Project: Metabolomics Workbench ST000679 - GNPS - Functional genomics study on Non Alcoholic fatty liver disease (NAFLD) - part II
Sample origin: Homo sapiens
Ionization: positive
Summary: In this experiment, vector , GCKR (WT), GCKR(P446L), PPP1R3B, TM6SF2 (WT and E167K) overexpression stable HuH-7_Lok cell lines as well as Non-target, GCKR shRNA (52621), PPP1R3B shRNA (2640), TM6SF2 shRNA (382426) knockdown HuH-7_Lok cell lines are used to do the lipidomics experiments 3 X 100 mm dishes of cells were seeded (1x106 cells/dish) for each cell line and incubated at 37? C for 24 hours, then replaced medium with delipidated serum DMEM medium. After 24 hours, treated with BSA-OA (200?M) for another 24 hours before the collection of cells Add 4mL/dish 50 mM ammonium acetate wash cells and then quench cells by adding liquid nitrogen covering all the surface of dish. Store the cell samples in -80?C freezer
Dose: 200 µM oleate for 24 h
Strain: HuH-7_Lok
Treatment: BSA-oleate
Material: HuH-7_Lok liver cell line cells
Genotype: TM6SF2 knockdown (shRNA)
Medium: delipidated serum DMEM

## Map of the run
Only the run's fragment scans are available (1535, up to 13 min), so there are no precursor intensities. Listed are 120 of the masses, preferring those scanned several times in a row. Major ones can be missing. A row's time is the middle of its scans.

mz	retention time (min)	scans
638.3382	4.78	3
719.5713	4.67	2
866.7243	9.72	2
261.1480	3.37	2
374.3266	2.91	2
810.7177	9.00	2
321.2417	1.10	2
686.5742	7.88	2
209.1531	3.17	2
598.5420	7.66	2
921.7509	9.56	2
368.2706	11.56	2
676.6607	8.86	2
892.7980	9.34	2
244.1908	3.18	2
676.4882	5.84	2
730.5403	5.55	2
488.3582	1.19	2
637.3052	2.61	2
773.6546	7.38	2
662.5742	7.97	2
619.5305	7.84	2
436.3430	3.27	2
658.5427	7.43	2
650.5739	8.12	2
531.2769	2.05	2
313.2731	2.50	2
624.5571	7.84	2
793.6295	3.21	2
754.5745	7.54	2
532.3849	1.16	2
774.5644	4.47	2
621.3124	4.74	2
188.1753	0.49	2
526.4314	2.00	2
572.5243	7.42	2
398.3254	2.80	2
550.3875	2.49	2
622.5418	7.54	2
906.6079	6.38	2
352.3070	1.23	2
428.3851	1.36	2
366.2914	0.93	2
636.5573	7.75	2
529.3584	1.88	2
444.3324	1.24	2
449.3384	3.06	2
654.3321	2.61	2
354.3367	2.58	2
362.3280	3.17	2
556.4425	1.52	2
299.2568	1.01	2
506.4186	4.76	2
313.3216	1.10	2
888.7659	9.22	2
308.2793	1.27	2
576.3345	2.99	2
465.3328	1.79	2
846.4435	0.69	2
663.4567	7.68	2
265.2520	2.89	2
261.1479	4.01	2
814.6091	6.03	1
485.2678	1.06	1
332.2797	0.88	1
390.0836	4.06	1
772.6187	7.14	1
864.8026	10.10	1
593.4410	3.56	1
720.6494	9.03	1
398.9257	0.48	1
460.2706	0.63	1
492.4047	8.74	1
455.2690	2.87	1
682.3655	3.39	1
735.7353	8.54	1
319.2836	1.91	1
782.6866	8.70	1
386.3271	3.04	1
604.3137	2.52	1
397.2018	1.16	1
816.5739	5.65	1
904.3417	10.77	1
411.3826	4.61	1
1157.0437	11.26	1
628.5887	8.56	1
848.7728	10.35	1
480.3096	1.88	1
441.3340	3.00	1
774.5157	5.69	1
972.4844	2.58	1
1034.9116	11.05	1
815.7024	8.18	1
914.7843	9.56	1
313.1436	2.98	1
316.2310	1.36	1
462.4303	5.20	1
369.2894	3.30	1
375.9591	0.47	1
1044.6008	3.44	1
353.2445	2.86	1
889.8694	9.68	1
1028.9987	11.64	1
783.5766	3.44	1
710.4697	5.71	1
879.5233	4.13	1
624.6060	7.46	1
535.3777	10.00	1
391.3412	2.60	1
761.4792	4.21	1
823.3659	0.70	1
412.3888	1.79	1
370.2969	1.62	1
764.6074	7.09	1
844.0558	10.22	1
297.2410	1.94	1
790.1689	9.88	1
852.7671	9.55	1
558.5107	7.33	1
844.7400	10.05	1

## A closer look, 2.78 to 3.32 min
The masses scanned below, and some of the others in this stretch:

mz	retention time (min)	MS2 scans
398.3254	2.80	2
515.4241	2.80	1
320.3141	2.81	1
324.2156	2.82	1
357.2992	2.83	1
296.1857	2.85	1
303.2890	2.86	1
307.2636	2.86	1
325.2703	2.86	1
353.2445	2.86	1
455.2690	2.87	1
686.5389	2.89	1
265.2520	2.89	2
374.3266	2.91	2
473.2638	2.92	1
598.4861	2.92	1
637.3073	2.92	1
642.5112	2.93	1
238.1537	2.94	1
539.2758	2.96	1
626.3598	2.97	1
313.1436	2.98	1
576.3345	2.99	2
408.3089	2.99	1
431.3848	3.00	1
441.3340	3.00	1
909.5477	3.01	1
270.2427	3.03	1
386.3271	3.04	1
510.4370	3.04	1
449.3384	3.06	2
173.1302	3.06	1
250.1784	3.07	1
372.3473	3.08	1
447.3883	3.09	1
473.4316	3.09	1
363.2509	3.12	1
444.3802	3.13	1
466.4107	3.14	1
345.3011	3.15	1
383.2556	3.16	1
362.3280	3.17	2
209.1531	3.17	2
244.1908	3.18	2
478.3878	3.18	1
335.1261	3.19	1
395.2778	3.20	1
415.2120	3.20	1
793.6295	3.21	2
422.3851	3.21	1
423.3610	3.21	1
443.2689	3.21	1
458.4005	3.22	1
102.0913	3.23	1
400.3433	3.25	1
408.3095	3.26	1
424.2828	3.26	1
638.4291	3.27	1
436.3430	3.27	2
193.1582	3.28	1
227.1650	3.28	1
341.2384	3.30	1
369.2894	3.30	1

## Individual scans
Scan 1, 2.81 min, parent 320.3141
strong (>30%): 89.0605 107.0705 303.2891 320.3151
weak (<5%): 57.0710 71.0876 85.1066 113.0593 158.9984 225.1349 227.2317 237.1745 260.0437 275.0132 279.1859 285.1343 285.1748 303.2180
Tentatively 2-(2-tetradecoxyethoxy)ethanol, CCCCCCCCCCCCCCOCCOCCO or a related isomer (C18H38O3, [M+NH4]+). Estimated probability 0.62.
Annotated peaks:
107.0705 C4H11O3+
303.2891 C18H39O3+ (loss of NH3)
320.3151 precursor

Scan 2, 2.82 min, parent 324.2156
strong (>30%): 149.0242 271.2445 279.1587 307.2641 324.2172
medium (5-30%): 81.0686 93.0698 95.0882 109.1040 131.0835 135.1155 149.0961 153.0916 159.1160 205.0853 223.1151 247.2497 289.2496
Best ion formula, uncertain: C18H30NO4+. A better scan would help confirm this.

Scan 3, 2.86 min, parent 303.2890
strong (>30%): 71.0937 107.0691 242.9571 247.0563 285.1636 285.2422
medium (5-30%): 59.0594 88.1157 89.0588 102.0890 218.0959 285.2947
Comes out with scan 1, and together they fit one molecule, C18H38O3, as [M+NH4]+ there and [M+H]+ here. That would make the ion C18H39O3+.

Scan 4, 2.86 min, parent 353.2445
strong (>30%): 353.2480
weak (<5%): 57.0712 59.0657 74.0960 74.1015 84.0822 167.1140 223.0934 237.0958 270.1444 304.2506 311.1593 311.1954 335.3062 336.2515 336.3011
Neutral losses: C3H6 to 311.1954. By mass alone: 74.0960 C4H12N+. Formula: undetermined. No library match.

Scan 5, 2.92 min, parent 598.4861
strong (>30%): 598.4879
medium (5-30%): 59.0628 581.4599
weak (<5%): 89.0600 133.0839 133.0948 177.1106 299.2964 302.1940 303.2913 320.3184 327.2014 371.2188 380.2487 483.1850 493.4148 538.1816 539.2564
Neutral losses: NH3 to 581.4599. By mass alone: 89.0600 C4H9O2+. Formula: undetermined. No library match.

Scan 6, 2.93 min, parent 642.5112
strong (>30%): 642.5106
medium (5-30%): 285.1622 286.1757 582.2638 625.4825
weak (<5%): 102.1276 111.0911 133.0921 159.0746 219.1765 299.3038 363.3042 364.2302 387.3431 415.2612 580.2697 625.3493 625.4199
Neutral losses: NH3 to 625.4825. By mass alone: 111.0911 C6H11N2+, 102.1276 C6H16N+. Formula: undetermined. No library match.

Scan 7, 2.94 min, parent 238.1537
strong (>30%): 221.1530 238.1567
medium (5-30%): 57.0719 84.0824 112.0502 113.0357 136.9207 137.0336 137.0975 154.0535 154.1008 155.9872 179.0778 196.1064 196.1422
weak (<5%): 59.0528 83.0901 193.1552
Neutral losses: C2H2O to 196.1422, C3H6 to 196.1064. By mass alone: 112.0502 C4H6N3O+. Formula: undetermined. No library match.

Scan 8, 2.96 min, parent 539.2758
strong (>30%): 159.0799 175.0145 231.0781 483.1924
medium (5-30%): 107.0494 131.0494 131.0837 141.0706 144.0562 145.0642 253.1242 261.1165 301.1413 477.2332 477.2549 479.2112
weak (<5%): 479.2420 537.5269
By mass alone: 141.0706 C11H9+, 107.0494 C7H7O+. Formula: undetermined. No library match.

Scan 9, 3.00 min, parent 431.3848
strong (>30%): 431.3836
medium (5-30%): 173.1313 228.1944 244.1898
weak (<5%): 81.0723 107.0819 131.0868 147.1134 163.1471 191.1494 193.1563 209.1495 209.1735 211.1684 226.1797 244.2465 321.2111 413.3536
By mass alone: 163.1471 C12H19+. Ranked ion formulas (unconfirmed): C24H51N2O4+, score 0.16. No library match.

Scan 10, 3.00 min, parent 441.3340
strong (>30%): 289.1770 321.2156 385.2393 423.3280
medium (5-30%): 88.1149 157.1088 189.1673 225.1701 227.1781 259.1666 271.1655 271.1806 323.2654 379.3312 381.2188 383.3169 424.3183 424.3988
Formula: undetermined. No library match.

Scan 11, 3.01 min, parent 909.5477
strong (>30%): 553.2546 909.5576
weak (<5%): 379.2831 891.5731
A weak lead: PI 38:4, C47H83O13P, [M+Na]+. Estimated probability 0.53.

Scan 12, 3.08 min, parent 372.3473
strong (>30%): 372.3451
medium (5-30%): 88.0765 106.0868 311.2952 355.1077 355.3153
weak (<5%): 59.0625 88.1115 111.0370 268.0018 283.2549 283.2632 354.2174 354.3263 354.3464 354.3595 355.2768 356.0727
Composition C22H46NO3+; not identified further. A better scan would help confirm this.

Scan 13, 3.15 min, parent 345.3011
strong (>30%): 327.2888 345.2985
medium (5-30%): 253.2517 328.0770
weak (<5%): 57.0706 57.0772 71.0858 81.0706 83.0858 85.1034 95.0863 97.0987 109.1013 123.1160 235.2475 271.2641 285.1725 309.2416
A weak lead: MG 17:0, C20H40O4, [M+H]+. Estimated probability 0.62.
Annotated peaks:
95.0863 C7H11+
253.2517 C17H33O+ (loss of C3H8O3)
271.2641 C17H35O2+ (loss of C3H6O2)
327.2888 C20H39O3+ (loss of H2O)
345.2985 precursor

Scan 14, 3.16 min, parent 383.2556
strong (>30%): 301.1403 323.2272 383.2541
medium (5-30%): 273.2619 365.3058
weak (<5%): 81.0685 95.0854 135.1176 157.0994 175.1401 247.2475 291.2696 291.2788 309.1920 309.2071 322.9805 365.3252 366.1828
Comes out with scan 13, and the two masses fit one molecule, C20H40O4, as [M+H]+ there and [M+K]+ here. That would make the ion C20H40KO4+.

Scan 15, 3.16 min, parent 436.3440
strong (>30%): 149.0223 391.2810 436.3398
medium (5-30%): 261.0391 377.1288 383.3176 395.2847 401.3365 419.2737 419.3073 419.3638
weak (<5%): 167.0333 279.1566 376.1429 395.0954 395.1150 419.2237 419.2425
Composition C26H46NO4+; not identified further. A better scan would help confirm this.

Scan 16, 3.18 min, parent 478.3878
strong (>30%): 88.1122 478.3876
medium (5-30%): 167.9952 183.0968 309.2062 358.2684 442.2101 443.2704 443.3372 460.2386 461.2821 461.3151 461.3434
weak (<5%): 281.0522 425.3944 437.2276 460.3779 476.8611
Best ion formula, uncertain: C29H52NO4+. A better scan would help confirm this. Estimated probability 0.84.
Annotated peaks:
88.1122 C5H14N+
309.2062 C18H29O4+
460.3779 C29H50NO3+ (loss of H2O)
478.3876 precursor

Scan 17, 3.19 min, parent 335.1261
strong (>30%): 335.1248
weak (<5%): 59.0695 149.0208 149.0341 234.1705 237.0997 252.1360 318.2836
Composition C19H20NaO4+; not identified further. A better scan would help confirm this.

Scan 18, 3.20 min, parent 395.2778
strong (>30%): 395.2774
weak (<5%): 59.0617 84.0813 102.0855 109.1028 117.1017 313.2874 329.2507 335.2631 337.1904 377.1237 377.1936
By mass alone: 117.1017 C5H13N2O+, 84.0813 C5H10N+. Commonly read as 84.0813 (lysine or pipecolate immonium), though other structures fit. Formula: undetermined. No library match.

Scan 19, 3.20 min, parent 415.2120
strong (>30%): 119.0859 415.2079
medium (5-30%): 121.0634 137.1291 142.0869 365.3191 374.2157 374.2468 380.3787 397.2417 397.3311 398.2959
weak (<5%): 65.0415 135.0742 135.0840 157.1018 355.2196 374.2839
By mass alone: 157.1018 C12H13+, 142.0869 C7H12NO2+, 119.0859 C9H11+. Formula: undetermined. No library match.

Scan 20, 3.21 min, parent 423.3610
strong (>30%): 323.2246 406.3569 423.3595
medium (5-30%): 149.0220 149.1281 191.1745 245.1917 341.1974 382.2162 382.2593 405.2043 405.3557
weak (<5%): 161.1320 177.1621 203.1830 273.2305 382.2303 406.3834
By mass alone: 161.1320 C12H17+, 149.1281 C6H17N2O2+. Formula: undetermined. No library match.

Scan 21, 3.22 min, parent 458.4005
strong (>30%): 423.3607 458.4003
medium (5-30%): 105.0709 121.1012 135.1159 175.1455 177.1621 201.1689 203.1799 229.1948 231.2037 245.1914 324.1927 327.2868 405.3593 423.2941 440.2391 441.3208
Best ion formula, uncertain: C30H52NO2+. Estimated probability 0.85.
Ranked candidates for C30H48O2 [M+NH4]+:
Betulinaldehyde, C=C(C)C1CCC2(C=O)CCC3(C)C(CCC4C5(C)CCC(O)C(C)(C)C5CCC43C)C12 (14%)
C=C(C=O)C1CCC2(C)CCC3(C)C(CCC4C5(C)CCC(O)C(C)(C)C5CCC43C)C12 (6%)
3beta-Hydroxy-22(30)-hopen-29-al, C=C(C=O)C1CCC2(C)C1CCC1(C)C2CCC2C3(C)CCC(O)C(C)(C)C3CCC21C (4%)
none of these (76%)
Annotated peaks:
121.1012 C9H13+
135.1159 C10H15+
203.1799 C15H23+
229.1948 C17H25+
423.3607 C30H47O+ (loss of H2O + NH3)
458.4003 precursor

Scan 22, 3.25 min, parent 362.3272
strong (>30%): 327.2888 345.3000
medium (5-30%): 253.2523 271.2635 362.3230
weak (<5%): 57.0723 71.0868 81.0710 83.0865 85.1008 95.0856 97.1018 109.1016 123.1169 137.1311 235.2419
Comes out with scan 13, and the two masses fit one molecule, C20H40O4, as [M+H]+ there and [M+NH4]+ here. Probably MG 17:0, C20H40O4, as [M+NH4]+. Estimated probability 0.83.
Annotated peaks:
95.0856 C7H11+
253.2523 C17H33O+
271.2635 C17H35O2+ (loss of C3H9NO2)
327.2888 C20H39O3+ (loss of H2O + NH3)
345.3000 C20H41O4+ (loss of NH3)
362.3230 precursor

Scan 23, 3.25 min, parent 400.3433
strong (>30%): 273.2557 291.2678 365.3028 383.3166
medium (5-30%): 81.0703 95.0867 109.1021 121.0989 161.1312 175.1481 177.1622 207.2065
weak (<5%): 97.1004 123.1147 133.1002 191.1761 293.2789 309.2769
Neutral losses: NH3 to 383.3166. Ranked ion formulas (unconfirmed): C23H46NO4+, score 0.90. Under C23H46NO4+: fragment formulas: 383.3166 C23H43O4+, 365.3028 C23H41O3+, 309.2769 C20H37O2+, 291.2678 C20H35O+, 273.2557 C20H33+, 175.1481 C13H19+, 133.1002 C10H13+, 81.0703 C6H9+. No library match.

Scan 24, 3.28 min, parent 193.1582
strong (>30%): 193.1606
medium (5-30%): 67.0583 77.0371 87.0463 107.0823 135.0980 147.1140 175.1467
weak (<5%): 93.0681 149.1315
Neutral losses: H2O to 175.1467. By mass alone: 149.1315 C11H17+. Formula: undetermined. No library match.

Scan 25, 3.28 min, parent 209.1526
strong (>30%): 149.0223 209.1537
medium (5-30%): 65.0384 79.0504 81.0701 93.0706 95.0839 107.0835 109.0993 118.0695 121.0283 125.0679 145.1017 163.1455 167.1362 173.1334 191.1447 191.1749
Composition C13H21O2+; not identified further. A better scan would help confirm this.

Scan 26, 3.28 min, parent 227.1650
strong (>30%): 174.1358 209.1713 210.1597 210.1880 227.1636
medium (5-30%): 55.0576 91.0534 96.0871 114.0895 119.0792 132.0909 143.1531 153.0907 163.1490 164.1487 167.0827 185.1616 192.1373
Best ion formula, uncertain: C13H23O3+. Another ion of the same compound would help confirm this.

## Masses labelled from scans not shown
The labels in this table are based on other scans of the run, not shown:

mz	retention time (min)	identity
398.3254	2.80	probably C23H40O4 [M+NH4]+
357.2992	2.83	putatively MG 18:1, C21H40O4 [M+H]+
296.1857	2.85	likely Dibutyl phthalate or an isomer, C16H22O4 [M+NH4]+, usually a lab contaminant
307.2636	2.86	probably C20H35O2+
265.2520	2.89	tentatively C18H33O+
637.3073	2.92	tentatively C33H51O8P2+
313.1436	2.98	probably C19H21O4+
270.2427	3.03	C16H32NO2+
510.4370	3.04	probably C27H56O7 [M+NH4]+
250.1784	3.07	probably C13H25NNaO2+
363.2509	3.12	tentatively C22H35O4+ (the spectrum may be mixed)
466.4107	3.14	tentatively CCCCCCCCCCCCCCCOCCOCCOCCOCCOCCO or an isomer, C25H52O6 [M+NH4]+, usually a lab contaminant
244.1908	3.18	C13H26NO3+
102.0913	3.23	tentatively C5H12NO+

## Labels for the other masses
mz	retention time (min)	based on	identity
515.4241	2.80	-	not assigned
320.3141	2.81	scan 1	tentatively 2-(2-tetradecoxyethoxy)ethanol or an isomer, C18H38O3 [M+NH4]+, usually a lab contaminant
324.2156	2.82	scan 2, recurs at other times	tentatively C18H30NO4+ (perhaps background, or a peak's tail)
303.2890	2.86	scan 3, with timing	probably [M+H]+ of the molecule that gives 320.3141 (tentatively 2-(2-tetradecoxyethoxy)ethanol or an isomer), usually a lab contaminant
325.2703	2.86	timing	probably [M+Na]+ of the molecule that gives 320.3141 (tentatively 2-(2-tetradecoxyethoxy)ethanol or an isomer), usually a lab contaminant
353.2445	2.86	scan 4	not assigned
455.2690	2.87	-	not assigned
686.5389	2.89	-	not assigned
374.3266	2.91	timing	probably [M+NH4]+ of the molecule that gives 357.2992 (putatively MG 18:1)
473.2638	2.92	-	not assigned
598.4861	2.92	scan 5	not assigned
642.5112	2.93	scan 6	not assigned
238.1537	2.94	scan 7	not assigned
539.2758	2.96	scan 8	not assigned
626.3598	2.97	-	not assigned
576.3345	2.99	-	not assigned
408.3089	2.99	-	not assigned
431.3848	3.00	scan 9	not assigned
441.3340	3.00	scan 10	not assigned
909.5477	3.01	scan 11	tentatively PI 38:4, C47H83O13P [M+Na]+
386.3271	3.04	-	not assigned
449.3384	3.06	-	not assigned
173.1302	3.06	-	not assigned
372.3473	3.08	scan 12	probably C22H46NO3+
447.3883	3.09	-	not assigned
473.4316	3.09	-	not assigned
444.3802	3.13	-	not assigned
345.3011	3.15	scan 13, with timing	probably [M+H]+ of the molecule that gives 362.3280 (likely MG 17:0)
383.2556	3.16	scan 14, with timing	probably [M+K]+ of the molecule that gives 362.3280 (likely MG 17:0)
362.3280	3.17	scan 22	likely MG 17:0, C20H40O4 [M+NH4]+
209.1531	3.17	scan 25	probably C13H21O2+
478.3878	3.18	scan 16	tentatively C29H52NO4+
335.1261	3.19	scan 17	probably C19H20NaO4+
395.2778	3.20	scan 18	not assigned
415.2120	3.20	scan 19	not assigned
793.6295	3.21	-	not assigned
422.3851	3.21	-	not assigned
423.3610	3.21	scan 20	not assigned
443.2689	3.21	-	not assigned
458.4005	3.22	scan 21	tentatively C30H52NO2+
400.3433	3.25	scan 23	not assigned
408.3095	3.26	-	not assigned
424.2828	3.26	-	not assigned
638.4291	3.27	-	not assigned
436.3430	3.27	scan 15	probably C26H46NO4+
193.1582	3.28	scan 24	not assigned
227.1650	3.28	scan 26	tentatively C13H23O3+
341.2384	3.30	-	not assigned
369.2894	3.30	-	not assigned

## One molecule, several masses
- At 2.81 min, 3 masses probably come from one molecule, tentatively 2-(2-tetradecoxyethoxy)ethanol or an isomer (C18H38O3), usually a lab contaminant: 320.3141 [M+NH4]+, 303.2890 [M+H]+ and 325.2703 [M+Na]+.
- At 2.83 min, 2 masses probably come from one molecule, putatively MG 18:1 (C21H40O4): 357.2992 [M+H]+ and 374.3266 [M+NH4]+.
- At 3.17 min, 3 masses probably come from one molecule, likely MG 17:0 (C20H40O4): 362.3280 [M+NH4]+, 345.3011 [M+H]+ and 383.2556 [M+K]+.